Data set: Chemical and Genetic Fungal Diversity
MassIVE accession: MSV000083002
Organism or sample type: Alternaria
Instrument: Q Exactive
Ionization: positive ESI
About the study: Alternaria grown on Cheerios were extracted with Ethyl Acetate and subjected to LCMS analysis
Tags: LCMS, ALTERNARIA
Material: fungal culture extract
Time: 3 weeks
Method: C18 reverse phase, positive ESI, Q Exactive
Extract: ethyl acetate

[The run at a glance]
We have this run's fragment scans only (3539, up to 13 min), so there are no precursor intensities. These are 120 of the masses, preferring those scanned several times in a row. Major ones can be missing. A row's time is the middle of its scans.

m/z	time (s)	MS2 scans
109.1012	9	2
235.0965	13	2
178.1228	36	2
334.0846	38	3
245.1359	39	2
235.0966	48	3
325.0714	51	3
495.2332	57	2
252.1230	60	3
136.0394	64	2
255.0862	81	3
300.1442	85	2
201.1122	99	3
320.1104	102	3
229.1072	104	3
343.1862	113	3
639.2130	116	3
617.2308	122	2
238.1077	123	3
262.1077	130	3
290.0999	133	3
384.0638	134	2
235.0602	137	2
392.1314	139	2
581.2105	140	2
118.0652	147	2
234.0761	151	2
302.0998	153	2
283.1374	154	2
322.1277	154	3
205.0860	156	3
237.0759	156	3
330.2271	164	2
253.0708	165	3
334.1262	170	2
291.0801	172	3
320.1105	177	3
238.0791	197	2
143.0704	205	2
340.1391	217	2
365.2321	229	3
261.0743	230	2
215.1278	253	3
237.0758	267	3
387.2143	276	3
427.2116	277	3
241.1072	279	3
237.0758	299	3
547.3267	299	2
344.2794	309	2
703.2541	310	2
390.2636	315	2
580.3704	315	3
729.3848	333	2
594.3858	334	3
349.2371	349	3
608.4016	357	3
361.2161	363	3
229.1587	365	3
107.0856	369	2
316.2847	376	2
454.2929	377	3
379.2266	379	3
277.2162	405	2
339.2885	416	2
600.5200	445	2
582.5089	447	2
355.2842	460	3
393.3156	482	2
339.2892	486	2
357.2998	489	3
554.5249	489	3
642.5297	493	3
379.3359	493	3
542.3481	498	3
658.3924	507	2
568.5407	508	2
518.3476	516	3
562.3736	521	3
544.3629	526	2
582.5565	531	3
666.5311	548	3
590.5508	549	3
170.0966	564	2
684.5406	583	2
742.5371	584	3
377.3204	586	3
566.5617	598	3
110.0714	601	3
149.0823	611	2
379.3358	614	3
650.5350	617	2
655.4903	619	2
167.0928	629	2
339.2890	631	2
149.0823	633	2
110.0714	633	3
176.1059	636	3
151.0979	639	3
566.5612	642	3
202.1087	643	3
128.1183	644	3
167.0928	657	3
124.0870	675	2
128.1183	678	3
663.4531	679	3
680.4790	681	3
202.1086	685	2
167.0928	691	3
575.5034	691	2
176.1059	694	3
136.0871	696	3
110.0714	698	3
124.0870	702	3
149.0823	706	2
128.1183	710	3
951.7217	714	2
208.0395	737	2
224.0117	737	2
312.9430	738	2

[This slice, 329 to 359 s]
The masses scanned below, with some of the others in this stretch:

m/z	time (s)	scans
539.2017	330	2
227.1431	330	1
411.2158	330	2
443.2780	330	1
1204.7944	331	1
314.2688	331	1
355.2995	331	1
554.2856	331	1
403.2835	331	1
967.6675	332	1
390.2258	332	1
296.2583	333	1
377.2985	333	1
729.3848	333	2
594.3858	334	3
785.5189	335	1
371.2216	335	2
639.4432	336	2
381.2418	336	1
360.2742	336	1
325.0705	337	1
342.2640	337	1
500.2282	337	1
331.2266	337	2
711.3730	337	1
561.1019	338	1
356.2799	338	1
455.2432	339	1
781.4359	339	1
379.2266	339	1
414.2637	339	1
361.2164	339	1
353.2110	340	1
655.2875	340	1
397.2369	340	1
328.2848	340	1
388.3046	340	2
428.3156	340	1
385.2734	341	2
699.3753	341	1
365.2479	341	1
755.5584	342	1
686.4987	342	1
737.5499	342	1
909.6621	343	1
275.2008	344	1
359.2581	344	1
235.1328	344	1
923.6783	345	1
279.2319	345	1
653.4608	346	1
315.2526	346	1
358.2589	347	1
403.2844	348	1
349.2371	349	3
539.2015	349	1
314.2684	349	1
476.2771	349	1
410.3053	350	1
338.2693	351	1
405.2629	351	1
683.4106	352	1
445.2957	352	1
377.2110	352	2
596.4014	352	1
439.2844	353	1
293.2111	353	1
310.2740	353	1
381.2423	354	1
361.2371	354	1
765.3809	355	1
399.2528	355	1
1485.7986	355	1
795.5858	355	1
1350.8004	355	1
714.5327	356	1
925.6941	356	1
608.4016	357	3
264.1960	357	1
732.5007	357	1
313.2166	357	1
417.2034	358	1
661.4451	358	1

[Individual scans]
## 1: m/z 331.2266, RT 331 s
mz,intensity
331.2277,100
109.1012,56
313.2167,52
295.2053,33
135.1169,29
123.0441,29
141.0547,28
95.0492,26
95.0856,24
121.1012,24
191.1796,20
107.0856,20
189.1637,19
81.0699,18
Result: C21H31O3+; most likely C21H30O3 as [M+H]+. No structure assigned.
Annotated peaks: 331.2277: C21H31O3+ (precursor); 313.2167: C21H29O2+ (loss of H2O); 295.2053: C21H27O+ (loss of 2 H2O); 191.1796: C14H23+; 189.1637: C14H21+; 141.0547: C7H9O3+; 135.1169: C10H15+; 123.0441: C7H7O2+; 109.1012: C8H13+; 107.0856: C8H11+; 95.0856: C7H11+; 95.0492: C6H7O+; 81.0699: C6H9+

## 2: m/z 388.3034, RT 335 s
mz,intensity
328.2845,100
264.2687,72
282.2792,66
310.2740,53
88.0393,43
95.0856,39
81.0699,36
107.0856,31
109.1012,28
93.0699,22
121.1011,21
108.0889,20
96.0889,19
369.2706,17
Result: Fragments with one fitting formula: 109.1012 C8H13+, 107.0856 C8H11+, 95.0856 C7H11+, 93.0699 C7H9+, 88.0393 C3H6NO2+, 81.0699 C6H9+. No confident formula. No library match.

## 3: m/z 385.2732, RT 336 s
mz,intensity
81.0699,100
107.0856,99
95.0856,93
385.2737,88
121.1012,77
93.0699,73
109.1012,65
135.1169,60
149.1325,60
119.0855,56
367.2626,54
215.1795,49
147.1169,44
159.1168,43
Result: Ion formula C25H37O3+; adduct and structure open.
Annotated peaks: 385.2737: C25H37O3+ (precursor); 367.2626: C25H35O2+ (loss of H2O); 215.1795: C16H23+; 159.1168: C12H15+; 149.1325: C11H17+; 147.1169: C11H15+; 135.1169: C10H15+; 119.0855: C9H11+; 109.1012: C8H13+; 107.0856: C8H11+; 95.0856: C7H11+; 93.0699: C7H9+; 81.0699: C6H9+

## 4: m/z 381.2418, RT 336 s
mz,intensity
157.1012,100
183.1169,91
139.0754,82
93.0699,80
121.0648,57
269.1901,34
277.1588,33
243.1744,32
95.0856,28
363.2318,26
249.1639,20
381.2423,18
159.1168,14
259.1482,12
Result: Ion formula C25H33O3+; adduct and structure open.
Annotated peaks: 381.2423: C25H33O3+ (precursor); 363.2318: C25H31O2+ (loss of H2O); 277.1588: C20H21O+; 269.1901: C19H25O+; 249.1639: C19H21+; 243.1744: C17H23O+; 183.1169: C14H15+; 159.1168: C12H15+; 157.1012: C12H13+; 139.0754: C8H11O2+; 121.0648: C8H9O+; 95.0856: C7H11+; 93.0699: C7H9+

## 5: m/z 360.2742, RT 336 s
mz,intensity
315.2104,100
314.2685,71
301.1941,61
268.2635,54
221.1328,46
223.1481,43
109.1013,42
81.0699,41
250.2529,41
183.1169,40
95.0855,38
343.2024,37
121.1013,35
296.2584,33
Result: Best ion formula, uncertain: C19H38NO5+.

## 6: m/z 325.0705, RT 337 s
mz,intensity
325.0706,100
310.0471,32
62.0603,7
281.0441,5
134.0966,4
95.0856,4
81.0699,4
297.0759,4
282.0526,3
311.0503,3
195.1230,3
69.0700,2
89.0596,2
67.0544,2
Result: Tentatively Sterigmatocystin, COc1cc2c(c3oc4cccc(O)c4c(=O)c13)C1C=COC1O2 (C18H12O6, [M+H]+).
Ranked candidates for C18H12O6 [M+H]+: Sterigmatocystin, COc1cc2c(c3oc4cccc(O)c4c(=O)c13)C1C=COC1O2 69%; 4-(furan-3-yl)-3,8-dihydroxy-1-methoxyxanthen-9-one, COc1cc(O)c(-c2ccoc2)c2oc3cccc(O)c3c(=O)c12 3%; none of these 28%
Annotated peaks: 325.0706: C18H13O6+ (precursor); 310.0471: C17H10O6+•; 297.0759: C17H13O5+ (loss of CO); 281.0441: C16H9O5+ (loss of C2H4O)

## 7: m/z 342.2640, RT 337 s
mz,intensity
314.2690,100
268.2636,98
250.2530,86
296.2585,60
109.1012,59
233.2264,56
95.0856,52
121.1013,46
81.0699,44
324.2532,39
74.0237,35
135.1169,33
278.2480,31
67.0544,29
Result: Ion formula C19H36NO4+; adduct and structure open.
Annotated peaks: 324.2532: C19H34NO3+ (loss of H2O); 314.2690: C18H36NO3+ (loss of CO); 296.2585: C18H34NO2+ (loss of CH2O2); 278.2480: C18H32NO+ (loss of CH2O2 + H2O); 268.2636: C17H34NO+ (loss of C2H2O3); 250.2530: C17H32N+ (loss of C2H4O4); 233.2264: C17H29+; 135.1169: C10H15+; 109.1012: C8H13+; 95.0856: C7H11+; 81.0699: C6H9+; 74.0237: C2H4NO2+; 67.0544: C5H7+

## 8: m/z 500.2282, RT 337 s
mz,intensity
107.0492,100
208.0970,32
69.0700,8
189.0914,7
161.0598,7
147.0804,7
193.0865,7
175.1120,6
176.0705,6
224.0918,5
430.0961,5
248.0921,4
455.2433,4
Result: Best ion formula, uncertain: C27H34NO8+. Another ion of the same compound would help confirm this.
Annotated peaks: 248.0921: C13H14NO4+; 224.0918: C11H14NO4+; 208.0970: C11H14NO3+; 193.0865: C11H13O3+; 189.0914: C12H13O2+; 176.0705: C10H10NO2+; 175.1120: C12H15O+; 161.0598: C10H9O2+; 147.0804: C10H11O+; 107.0492: C7H7O+; 69.0700: C5H9+

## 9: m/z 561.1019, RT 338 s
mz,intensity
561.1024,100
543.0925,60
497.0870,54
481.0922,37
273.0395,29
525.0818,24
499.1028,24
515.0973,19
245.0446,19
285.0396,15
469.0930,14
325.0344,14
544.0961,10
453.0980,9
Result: C29H21O12+; most likely C29H20O12 as [M+H]+. No structure assigned.
Ranked candidates for C29H20O12 [M+H]+: Alternarlactone B, COc1cc(O)c2c(c1)C1=CC(=O)C3(O)Oc4c(O)cc5oc(=O)c6c(O)cc(OC)cc6c5c4C3C1(C)OC2=O 13%; Verrulactone E, COc1cc(O)c2c(c1)C1=CC(=O)C3(O)c4c(OC)cc(O)c5c(=O)oc6cc(O)c(O)c(c6c45)C3C1(C)OC2=O 10%; none of these 77%
Annotated peaks: 561.1024: C29H21O12+ (precursor); 543.0925: C29H19O11+ (loss of H2O); 525.0818: C29H17O10+ (loss of 2 H2O); 515.0973: C28H19O10+ (loss of CH2O2); 499.1028: C28H19O9+ (loss of CH2O3); 497.0870: C28H17O9+ (loss of CH2O2 + H2O); 481.0922: C28H17O8+ (loss of CH4O4); 469.0930: C27H17O8+ (loss of C2H4O4); 453.0980: C27H17O7+; 325.0344: C17H9O7+; 285.0396: C15H9O6+; 273.0395: C14H9O6+; 245.0446: C13H9O5+

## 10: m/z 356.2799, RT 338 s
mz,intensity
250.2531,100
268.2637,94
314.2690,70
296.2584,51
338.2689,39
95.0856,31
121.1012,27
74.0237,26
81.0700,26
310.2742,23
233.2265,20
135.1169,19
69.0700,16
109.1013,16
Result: C20H38NO4+; most likely C20H37NO4 as [M+H]+. No structure assigned.
Annotated peaks: 338.2689: C20H36NO3+ (loss of H2O); 314.2690: C18H36NO3+ (loss of C2H2O); 310.2742: C19H36NO2+ (loss of CH2O2); 296.2584: C18H34NO2+ (loss of C2H4O2); 268.2637: C17H34NO+ (loss of C3H4O3); 250.2531: C17H32N+; 233.2265: C17H29+; 135.1169: C10H15+; 109.1013: C8H13+; 95.0856: C7H11+; 81.0700: C6H9+; 74.0237: C2H4NO2+; 69.0700: C5H9+

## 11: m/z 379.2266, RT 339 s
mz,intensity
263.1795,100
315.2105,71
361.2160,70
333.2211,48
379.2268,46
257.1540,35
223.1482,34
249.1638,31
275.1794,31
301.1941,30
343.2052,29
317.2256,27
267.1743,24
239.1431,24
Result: Ion formula C25H31O3+; adduct and structure open.
Annotated peaks: 379.2268: C25H31O3+ (precursor); 361.2160: C25H29O2+ (loss of H2O); 343.2052: C25H27O+ (loss of 2 H2O); 333.2211: C24H29O+ (loss of CH2O2); 317.2256: C24H29+ (loss of CH2O3); 315.2105: C24H27+ (loss of CH2O2 + H2O); 301.1941: C23H25+ (loss of C2H6O3); 275.1794: C21H23+; 267.1743: C19H23O+; 263.1795: C20H23+; 257.1540: C17H21O2+; 249.1638: C19H21+; 239.1431: C17H19O+; 223.1482: C17H19+

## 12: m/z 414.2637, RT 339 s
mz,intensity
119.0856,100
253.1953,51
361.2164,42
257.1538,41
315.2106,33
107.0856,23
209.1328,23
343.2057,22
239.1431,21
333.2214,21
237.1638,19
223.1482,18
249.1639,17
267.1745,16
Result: Ion formula C25H36NO4+; adduct and structure open.
Annotated peaks: 361.2164: C25H29O2+ (loss of 2 H2O + NH3); 343.2057: C25H27O+; 333.2214: C24H29O+; 315.2106: C24H27+; 267.1745: C19H23O+; 257.1538: C17H21O2+; 253.1953: C19H25+; 249.1639: C19H21+; 239.1431: C17H19O+; 237.1638: C18H21+; 223.1482: C17H19+; 209.1328: C16H17+; 119.0856: C9H11+; 107.0856: C8H11+

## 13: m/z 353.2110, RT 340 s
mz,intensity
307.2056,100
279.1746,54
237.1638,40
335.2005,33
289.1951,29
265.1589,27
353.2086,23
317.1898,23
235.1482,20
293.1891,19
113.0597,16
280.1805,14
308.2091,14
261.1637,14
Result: Ion formula C23H29O3+; adduct and structure open.
Annotated peaks: 353.2086: C23H29O3+ (precursor); 335.2005: C23H27O2+ (loss of H2O); 317.1898: C23H25O+ (loss of 2 H2O); 307.2056: C22H27O+ (loss of CH2O2); 293.1891: C21H25O+ (loss of C2H4O2); 289.1951: C22H25+ (loss of CH2O2 + H2O); 279.1746: C20H23O+ (loss of C3H6O2); 265.1589: C19H21O+ (loss of C4H8O2); 261.1637: C20H21+ (loss of C3H8O3); 237.1638: C18H21+; 235.1482: C18H19+; 113.0597: C6H9O2+

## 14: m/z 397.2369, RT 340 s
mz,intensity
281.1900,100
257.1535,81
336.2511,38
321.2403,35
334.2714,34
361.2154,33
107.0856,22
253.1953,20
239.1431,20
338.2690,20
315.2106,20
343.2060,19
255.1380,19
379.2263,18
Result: Ion formula C25H33O4+; adduct and structure open.
Annotated peaks: 379.2263: C25H31O3+ (loss of H2O); 361.2154: C25H29O2+ (loss of 2 H2O); 343.2060: C25H27O+ (loss of 3 H2O); 315.2106: C24H27+; 281.1900: C20H25O+; 257.1535: C17H21O2+; 255.1380: C17H19O2+; 253.1953: C19H25+; 239.1431: C17H19O+; 107.0856: C8H11+

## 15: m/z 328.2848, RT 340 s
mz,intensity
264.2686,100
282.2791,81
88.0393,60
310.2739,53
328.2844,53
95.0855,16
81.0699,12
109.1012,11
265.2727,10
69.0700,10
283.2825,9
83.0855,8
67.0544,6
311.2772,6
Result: C19H38NO3+; most likely C19H37NO3 as [M+H]+. No structure assigned.
Annotated peaks: 328.2844: C19H38NO3+ (precursor); 310.2739: C19H36NO2+ (loss of H2O); 282.2791: C18H36NO+ (loss of CH2O2); 264.2686: C18H34N+ (loss of CH2O2 + H2O); 109.1012: C8H13+; 95.0855: C7H11+; 88.0393: C3H6NO2+; 83.0855: C6H11+; 81.0699: C6H9+; 69.0700: C5H9+; 67.0544: C5H7+

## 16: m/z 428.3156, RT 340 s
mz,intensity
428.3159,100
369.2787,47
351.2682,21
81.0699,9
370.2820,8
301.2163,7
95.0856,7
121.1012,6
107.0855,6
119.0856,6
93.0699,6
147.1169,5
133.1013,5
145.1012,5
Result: Ion formula C27H42NO3+; adduct and structure open.
Annotated peaks: 428.3159: C27H42NO3+ (precursor); 369.2787: C25H37O2+ (loss of C2H5NO); 351.2682: C25H35O+ (loss of C2H7NO2); 301.2163: C20H29O2+; 147.1169: C11H15+; 145.1012: C11H13+; 133.1013: C10H13+; 119.0856: C9H11+; 107.0855: C8H11+; 95.0856: C7H11+; 93.0699: C7H9+; 81.0699: C6H9+

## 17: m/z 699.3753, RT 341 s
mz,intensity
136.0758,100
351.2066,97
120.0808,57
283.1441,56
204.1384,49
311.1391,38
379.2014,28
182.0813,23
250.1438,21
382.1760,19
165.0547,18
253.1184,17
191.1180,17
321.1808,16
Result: Fragments with one fitting formula: 136.0758 C8H10NO+, 120.0808 C8H10N+. Often a marker: 136.0758 (tyrosine immonium), 120.0808 (phenylalanine immonium); isomers are possible. Candidate ion formulas, none certain: C40H51N4O7+, score 0.09. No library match.

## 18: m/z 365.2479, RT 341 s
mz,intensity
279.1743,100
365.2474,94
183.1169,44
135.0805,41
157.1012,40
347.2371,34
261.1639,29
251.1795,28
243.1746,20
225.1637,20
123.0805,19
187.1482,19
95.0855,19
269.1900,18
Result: Precursor ion composition C25H33O2+; no structure assigned.
Annotated peaks: 365.2474: C25H33O2+ (precursor); 347.2371: C25H31O+ (loss of H2O); 279.1743: C20H23O+ (loss of C5H10O); 269.1900: C19H25O+ (loss of C6H8O); 261.1639: C20H21+; 251.1795: C19H23+; 243.1746: C17H23O+; 225.1637: C17H21+; 187.1482: C14H19+; 183.1169: C14H15+; 157.1012: C12H13+; 135.0805: C9H11O+; 123.0805: C8H11O+; 95.0855: C7H11+

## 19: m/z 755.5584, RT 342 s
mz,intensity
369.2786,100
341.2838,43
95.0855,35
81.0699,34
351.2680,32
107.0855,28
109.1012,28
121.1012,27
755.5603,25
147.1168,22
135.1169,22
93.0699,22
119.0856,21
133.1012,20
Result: Candidate ion formulas, none certain: C43H80O8P+, score 0.80; C50H75O5+, score 0.09. Top candidate: [M+H]+ of C43H79O8P. Under C43H80O8P+: fragments: 369.2786 C25H37O2+, 351.2680 C25H35O+, 341.2838 C24H37O+, 147.1168 C11H15+, 135.1169 C10H15+, 133.1012 C10H13+, 119.0856 C9H11+, 109.1012 C8H13+, 107.0855 C8H11+, 95.0855 C7H11+, 93.0699 C7H9+, 81.0699 C6H9+. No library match.

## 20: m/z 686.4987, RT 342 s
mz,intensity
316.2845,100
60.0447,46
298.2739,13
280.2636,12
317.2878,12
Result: Candidate ion formulas, none certain: C41H68NO7+, score 0.77. Top candidate: [M+H]+ of C41H67NO7. Under C41H68NO7+: fragment formulas: 316.2845 C18H38NO3+, 298.2739 C18H36NO2+, 280.2636 C18H34NO+, 60.0447 C2H6NO+. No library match.

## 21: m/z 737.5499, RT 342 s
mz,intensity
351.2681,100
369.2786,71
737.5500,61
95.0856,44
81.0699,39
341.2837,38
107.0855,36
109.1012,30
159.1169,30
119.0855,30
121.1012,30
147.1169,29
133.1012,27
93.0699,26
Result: Possibly a dimer of the ion at 369.2786. Candidate ion formulas, none certain: C50H73O4+, score 0.63. Top candidate: [M+H]+ of C50H72O4. Under C50H73O4+: assigned product ions: 369.2786 C25H37O2+, 351.2681 C25H35O+, 341.2837 C24H37O+, 159.1169 C12H15+, 147.1169 C11H15+, 133.1012 C10H13+, 119.0855 C9H11+, 109.1012 C8H13+, 107.0855 C8H11+, 95.0856 C7H11+, 93.0699 C7H9+, 81.0699 C6H9+. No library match.

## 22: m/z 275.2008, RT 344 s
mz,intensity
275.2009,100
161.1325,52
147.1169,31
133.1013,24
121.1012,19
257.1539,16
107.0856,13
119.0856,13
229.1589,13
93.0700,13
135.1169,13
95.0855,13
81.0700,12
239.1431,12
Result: Ion formula C18H27O2+; adduct and structure open. Class: Fatty Acyls.
Annotated peaks: 275.2009: C18H27O2+ (precursor); 229.1589: C16H21O+ (loss of C2H6O); 161.1325: C12H17+; 147.1169: C11H15+; 135.1169: C10H15+; 133.1013: C10H13+; 119.0856: C9H11+; 107.0856: C8H11+; 95.0855: C7H11+; 93.0700: C7H9+; 81.0700: C6H9+

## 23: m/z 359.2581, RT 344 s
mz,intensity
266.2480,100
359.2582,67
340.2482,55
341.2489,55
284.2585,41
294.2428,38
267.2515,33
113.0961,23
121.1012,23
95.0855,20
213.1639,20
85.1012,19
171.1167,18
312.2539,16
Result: Best ion formula, uncertain: C23H35O3+.

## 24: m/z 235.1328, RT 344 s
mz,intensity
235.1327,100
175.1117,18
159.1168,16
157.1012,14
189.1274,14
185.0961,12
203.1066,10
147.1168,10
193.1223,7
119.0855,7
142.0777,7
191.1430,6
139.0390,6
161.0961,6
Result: Ion formula C14H19O3+; adduct and structure open. Class: Pyrans.
Annotated peaks: 235.1327: C14H19O3+ (precursor); 203.1066: C13H15O2+ (loss of CH4O); 193.1223: C12H17O2+ (loss of C2H2O); 191.1430: C13H19O+ (loss of CO2); 189.1274: C13H17O+ (loss of CH2O2); 185.0961: C13H13O+; 175.1117: C12H15O+ (loss of C2H4O2); 161.0961: C11H13O+ (loss of C3H6O2); 159.1168: C12H15+ (loss of C2H4O3); 157.1012: C12H13+ (loss of C2H6O3); 147.1168: C11H15+ (loss of C3H4O3); 142.0777: C11H10+•; 139.0390: C7H7O3+ (loss of C7H12); 119.0855: C9H11+

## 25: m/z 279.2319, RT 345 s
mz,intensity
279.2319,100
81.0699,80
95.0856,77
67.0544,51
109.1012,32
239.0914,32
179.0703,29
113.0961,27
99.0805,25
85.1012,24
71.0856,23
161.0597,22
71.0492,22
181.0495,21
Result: Ion formula C18H31O2+; adduct and structure open.
Annotated peaks: 279.2319: C18H31O2+ (precursor); 113.0961: C7H13O+; 109.1012: C8H13+; 99.0805: C6H11O+; 95.0856: C7H11+; 85.1012: C6H13+; 81.0699: C6H9+; 71.0856: C5H11+; 71.0492: C4H7O+; 67.0544: C5H7+

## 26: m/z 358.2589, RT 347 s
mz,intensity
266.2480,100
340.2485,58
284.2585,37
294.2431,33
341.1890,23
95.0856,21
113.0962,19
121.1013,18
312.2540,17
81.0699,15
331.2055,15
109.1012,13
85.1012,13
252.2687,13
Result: C19H36NO5+; most likely C19H35NO5 as [M+H]+. No structure assigned.
Annotated peaks: 340.2485: C19H34NO4+ (loss of H2O); 312.2540: C18H34NO3+ (loss of CH2O2); 294.2431: C18H32NO2+ (loss of CH2O2 + H2O); 284.2585: C17H34NO2+ (loss of C2H2O3); 266.2480: C17H32NO+ (loss of C2H4O4); 252.2687: C17H34N+; 113.0962: C7H13O+; 109.1012: C8H13+; 95.0856: C7H11+; 85.1012: C6H13+; 81.0699: C6H9+

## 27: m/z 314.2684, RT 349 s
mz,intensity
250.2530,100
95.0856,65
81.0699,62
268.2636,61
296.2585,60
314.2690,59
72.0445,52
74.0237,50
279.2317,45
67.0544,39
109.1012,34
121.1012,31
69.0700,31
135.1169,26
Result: Ion formula C18H36NO3+; adduct and structure open.
Annotated peaks: 314.2690: C18H36NO3+ (precursor); 296.2585: C18H34NO2+ (loss of H2O); 279.2317: C18H31O2+ (loss of H2O + NH3); 268.2636: C17H34NO+ (loss of CH2O2); 250.2530: C17H32N+ (loss of CH2O2 + H2O); 135.1169: C10H15+; 109.1012: C8H13+; 95.0856: C7H11+; 81.0699: C6H9+; 74.0237: C2H4NO2+; 72.0445: C3H6NO+; 69.0700: C5H9+; 67.0544: C5H7+

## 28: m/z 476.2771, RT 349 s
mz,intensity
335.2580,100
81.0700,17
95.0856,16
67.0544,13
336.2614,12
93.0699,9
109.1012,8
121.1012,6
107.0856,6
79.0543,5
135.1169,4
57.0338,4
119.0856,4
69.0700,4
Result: LPE 18:3, C23H42NO7P, [M+H]+; lysophosphatidylethanolamine by its class-specific fragments. The chain is known only by its carbons and double bonds.
Annotated peaks: 335.2580: C21H35O3+; 135.1169: C10H15+; 119.0856: C9H11+; 109.1012: C8H13+; 107.0856: C8H11+; 95.0856: C7H11+; 93.0699: C7H9+; 81.0700: C6H9+; 79.0543: C6H7+; 69.0700: C5H9+; 67.0544: C5H7+; 57.0338: C3H5O+

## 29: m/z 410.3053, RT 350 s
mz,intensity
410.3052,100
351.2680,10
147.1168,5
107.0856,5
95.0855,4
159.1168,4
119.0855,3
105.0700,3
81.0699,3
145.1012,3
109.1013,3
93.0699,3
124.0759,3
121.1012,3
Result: Ion formula C27H40NO2+; adduct and structure open.
Annotated peaks: 410.3052: C27H40NO2+ (precursor); 351.2680: C25H35O+ (loss of C2H5NO); 159.1168: C12H15+; 147.1168: C11H15+; 145.1012: C11H13+; 124.0759: C7H10NO+; 119.0855: C9H11+; 109.1013: C8H13+; 107.0856: C8H11+; 105.0700: C8H9+; 95.0855: C7H11+; 93.0699: C7H9+; 81.0699: C6H9+

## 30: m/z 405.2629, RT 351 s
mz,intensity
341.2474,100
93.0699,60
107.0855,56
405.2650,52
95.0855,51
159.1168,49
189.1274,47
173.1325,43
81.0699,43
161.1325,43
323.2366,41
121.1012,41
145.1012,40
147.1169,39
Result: C24H37O5+; most likely C24H36O5 as [M+H]+. No structure assigned.
Ranked candidates for C24H36O5 [M+H]+: CC(CC(O)C(=O)O)C1CCC2C3C(=O)CC4CC(=O)CCC4(C)C3CCC12C 18%; C=C1C(C)CC23OC(=O)C4(C)C(=O)C(C)C(OC42)C(C)CC(C)CCCC3C1O 4%; none of these 78%
Annotated peaks: 405.2650: C24H37O5+ (precursor); 341.2474: C23H33O2+ (loss of CH2O2 + H2O); 323.2366: C23H31O+; 189.1274: C13H17O+; 173.1325: C13H17+; 161.1325: C12H17+; 159.1168: C12H15+; 147.1169: C11H15+; 145.1012: C11H13+; 107.0855: C8H11+; 95.0855: C7H11+; 93.0699: C7H9+; 81.0699: C6H9+

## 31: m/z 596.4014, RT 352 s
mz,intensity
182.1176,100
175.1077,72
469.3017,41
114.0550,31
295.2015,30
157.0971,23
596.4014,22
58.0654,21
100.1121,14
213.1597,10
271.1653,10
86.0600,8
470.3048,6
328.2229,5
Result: C30H54N5O7+; most likely C30H53N5O7 as [M+H]+. No structure assigned. Class: Peptidomimetics.
Annotated peaks: 596.4014: C30H54N5O7+ (precursor); 469.3017: C23H41N4O6+; 328.2229: C16H30N3O4+; 295.2015: C16H27N2O3+; 271.1653: C13H23N2O4+; 213.1597: C11H21N2O2+; 182.1176: C10H16NO2+; 175.1077: C7H15N2O3+; 157.0971: C7H13N2O2+; 114.0550: C5H8NO2+; 100.1121: C6H14N+; 86.0600: C4H8NO+; 58.0654: C3H8N+

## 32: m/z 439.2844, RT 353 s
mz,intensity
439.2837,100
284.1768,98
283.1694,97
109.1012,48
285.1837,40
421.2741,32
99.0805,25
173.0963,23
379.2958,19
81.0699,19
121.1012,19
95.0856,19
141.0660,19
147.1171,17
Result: Ion formula C28H39O4+; adduct and structure open.
Annotated peaks: 439.2837: C28H39O4+ (precursor); 421.2741: C28H37O3+ (loss of H2O); 284.1768: C19H24O2+•; 283.1694: C19H23O2+; 173.0963: C12H13O+; 147.1171: C11H15+; 109.1012: C8H13+; 99.0805: C6H11O+; 95.0856: C7H11+; 81.0699: C6H9+

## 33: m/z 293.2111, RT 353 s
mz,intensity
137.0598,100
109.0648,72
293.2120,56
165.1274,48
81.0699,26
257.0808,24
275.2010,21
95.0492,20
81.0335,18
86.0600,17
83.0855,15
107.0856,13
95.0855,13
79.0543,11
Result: Ion formula C18H29O3+; adduct and structure open. May be an in-source fragment.
Annotated peaks: 293.2120: C18H29O3+ (precursor); 275.2010: C18H27O2+ (loss of H2O); 165.1274: C11H17O+; 137.0598: C8H9O2+; 109.0648: C7H9O+; 107.0856: C8H11+; 95.0855: C7H11+; 95.0492: C6H7O+; 83.0855: C6H11+; 81.0699: C6H9+; 81.0335: C5H5O+; 79.0543: C6H7+

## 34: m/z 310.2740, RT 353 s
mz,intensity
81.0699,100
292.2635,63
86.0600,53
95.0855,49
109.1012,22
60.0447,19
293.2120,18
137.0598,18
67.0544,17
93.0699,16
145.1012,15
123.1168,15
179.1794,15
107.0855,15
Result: Ion formula C19H36NO2+; adduct and structure open.
Annotated peaks: 292.2635: C19H34NO+ (loss of H2O); 179.1794: C13H23+; 145.1012: C11H13+; 137.0598: C8H9O2+; 123.1168: C9H15+; 109.1012: C8H13+; 107.0855: C8H11+; 95.0855: C7H11+; 93.0699: C7H9+; 86.0600: C4H8NO+; 81.0699: C6H9+; 67.0544: C5H7+; 60.0447: C2H6NO+

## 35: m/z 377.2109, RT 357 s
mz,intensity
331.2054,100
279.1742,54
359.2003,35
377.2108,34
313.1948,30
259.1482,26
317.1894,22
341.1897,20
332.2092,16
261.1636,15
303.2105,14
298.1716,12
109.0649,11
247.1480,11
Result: Ion formula C25H29O3+; adduct and structure open.
Annotated peaks: 377.2108: C25H29O3+ (precursor); 359.2003: C25H27O2+ (loss of H2O); 341.1897: C25H25O+ (loss of 2 H2O); 331.2054: C24H27O+ (loss of CH2O2); 317.1894: C23H25O+ (loss of C2H4O2); 313.1948: C24H25+ (loss of CH2O2 + H2O); 303.2105: C23H27+ (loss of C2H2O3); 298.1716: C23H22+•; 279.1742: C20H23O+ (loss of C5H6O2); 261.1636: C20H21+; 259.1482: C20H19+; 247.1480: C19H19+; 109.0649: C7H9O+

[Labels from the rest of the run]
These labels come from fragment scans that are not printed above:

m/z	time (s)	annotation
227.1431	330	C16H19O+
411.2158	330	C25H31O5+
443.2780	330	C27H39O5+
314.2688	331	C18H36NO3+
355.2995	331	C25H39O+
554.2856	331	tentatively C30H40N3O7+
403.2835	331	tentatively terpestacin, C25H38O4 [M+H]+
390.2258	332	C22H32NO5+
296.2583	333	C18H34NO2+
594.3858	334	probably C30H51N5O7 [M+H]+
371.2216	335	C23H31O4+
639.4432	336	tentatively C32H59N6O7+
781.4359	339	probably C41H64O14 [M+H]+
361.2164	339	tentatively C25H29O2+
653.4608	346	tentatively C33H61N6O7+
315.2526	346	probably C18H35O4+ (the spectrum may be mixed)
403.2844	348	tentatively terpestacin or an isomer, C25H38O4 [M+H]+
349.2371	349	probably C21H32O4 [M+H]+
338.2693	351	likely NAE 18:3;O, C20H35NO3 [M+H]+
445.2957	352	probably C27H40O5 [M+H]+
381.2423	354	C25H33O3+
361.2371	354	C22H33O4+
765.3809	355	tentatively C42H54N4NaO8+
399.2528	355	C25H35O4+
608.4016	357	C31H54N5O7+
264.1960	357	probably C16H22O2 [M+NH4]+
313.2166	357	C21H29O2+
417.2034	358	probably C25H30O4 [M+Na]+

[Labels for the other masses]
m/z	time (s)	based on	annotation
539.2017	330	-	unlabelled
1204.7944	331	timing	probably [2M+NH4]+ of the molecule that gives 594.3858 (C30H51N5O7)
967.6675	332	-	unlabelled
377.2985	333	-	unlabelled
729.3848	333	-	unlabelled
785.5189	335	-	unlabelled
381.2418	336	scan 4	C25H33O3+
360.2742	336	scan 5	tentatively C19H38NO5+
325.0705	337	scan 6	tentatively Sterigmatocystin, C18H12O6 [M+H]+
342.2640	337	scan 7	C19H36NO4+
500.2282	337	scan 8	tentatively C27H34NO8+
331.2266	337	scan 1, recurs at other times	probably C21H30O3 [M+H]+ (perhaps background, or a peak's tail)
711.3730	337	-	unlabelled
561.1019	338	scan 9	probably C29H20O12 [M+H]+
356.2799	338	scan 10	probably C20H37NO4 [M+H]+
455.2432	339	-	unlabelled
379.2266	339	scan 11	C25H31O3+
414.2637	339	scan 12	C25H36NO4+
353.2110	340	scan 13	C23H29O3+
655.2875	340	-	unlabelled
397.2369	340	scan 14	C25H33O4+
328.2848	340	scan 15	probably C19H37NO3 [M+H]+
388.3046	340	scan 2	unlabelled
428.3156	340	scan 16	C27H42NO3+
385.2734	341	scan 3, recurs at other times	C25H37O3+ (perhaps background, or a peak's tail)
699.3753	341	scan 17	unlabelled
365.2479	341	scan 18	C25H33O2+
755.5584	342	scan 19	unlabelled
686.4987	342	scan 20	unlabelled
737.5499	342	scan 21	unlabelled
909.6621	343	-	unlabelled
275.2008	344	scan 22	C18H27O2+
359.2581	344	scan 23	tentatively C23H35O3+
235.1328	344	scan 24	C14H19O3+
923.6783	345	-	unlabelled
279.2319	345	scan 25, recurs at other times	C18H31O2+ (perhaps background, or a peak's tail)
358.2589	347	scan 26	probably C19H35NO5 [M+H]+
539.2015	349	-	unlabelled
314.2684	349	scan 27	C18H36NO3+
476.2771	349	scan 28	LPE 18:3, C23H42NO7P [M+H]+
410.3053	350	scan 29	C27H40NO2+
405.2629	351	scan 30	probably C24H36O5 [M+H]+
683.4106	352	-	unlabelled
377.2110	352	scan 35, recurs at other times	C25H29O3+ (perhaps background, or a peak's tail)
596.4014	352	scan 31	probably C30H53N5O7 [M+H]+
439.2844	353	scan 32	C28H39O4+
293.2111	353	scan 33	C18H29O3+
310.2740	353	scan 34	C19H36NO2+
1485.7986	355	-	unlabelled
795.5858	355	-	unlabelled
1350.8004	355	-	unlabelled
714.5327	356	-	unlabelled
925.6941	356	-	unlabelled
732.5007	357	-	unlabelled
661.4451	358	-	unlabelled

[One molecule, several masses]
- At 334 s, 2 masses probably come from one molecule, C30H51N5O7: 594.3858 [M+H]+ and 1204.7944 [2M+NH4]+.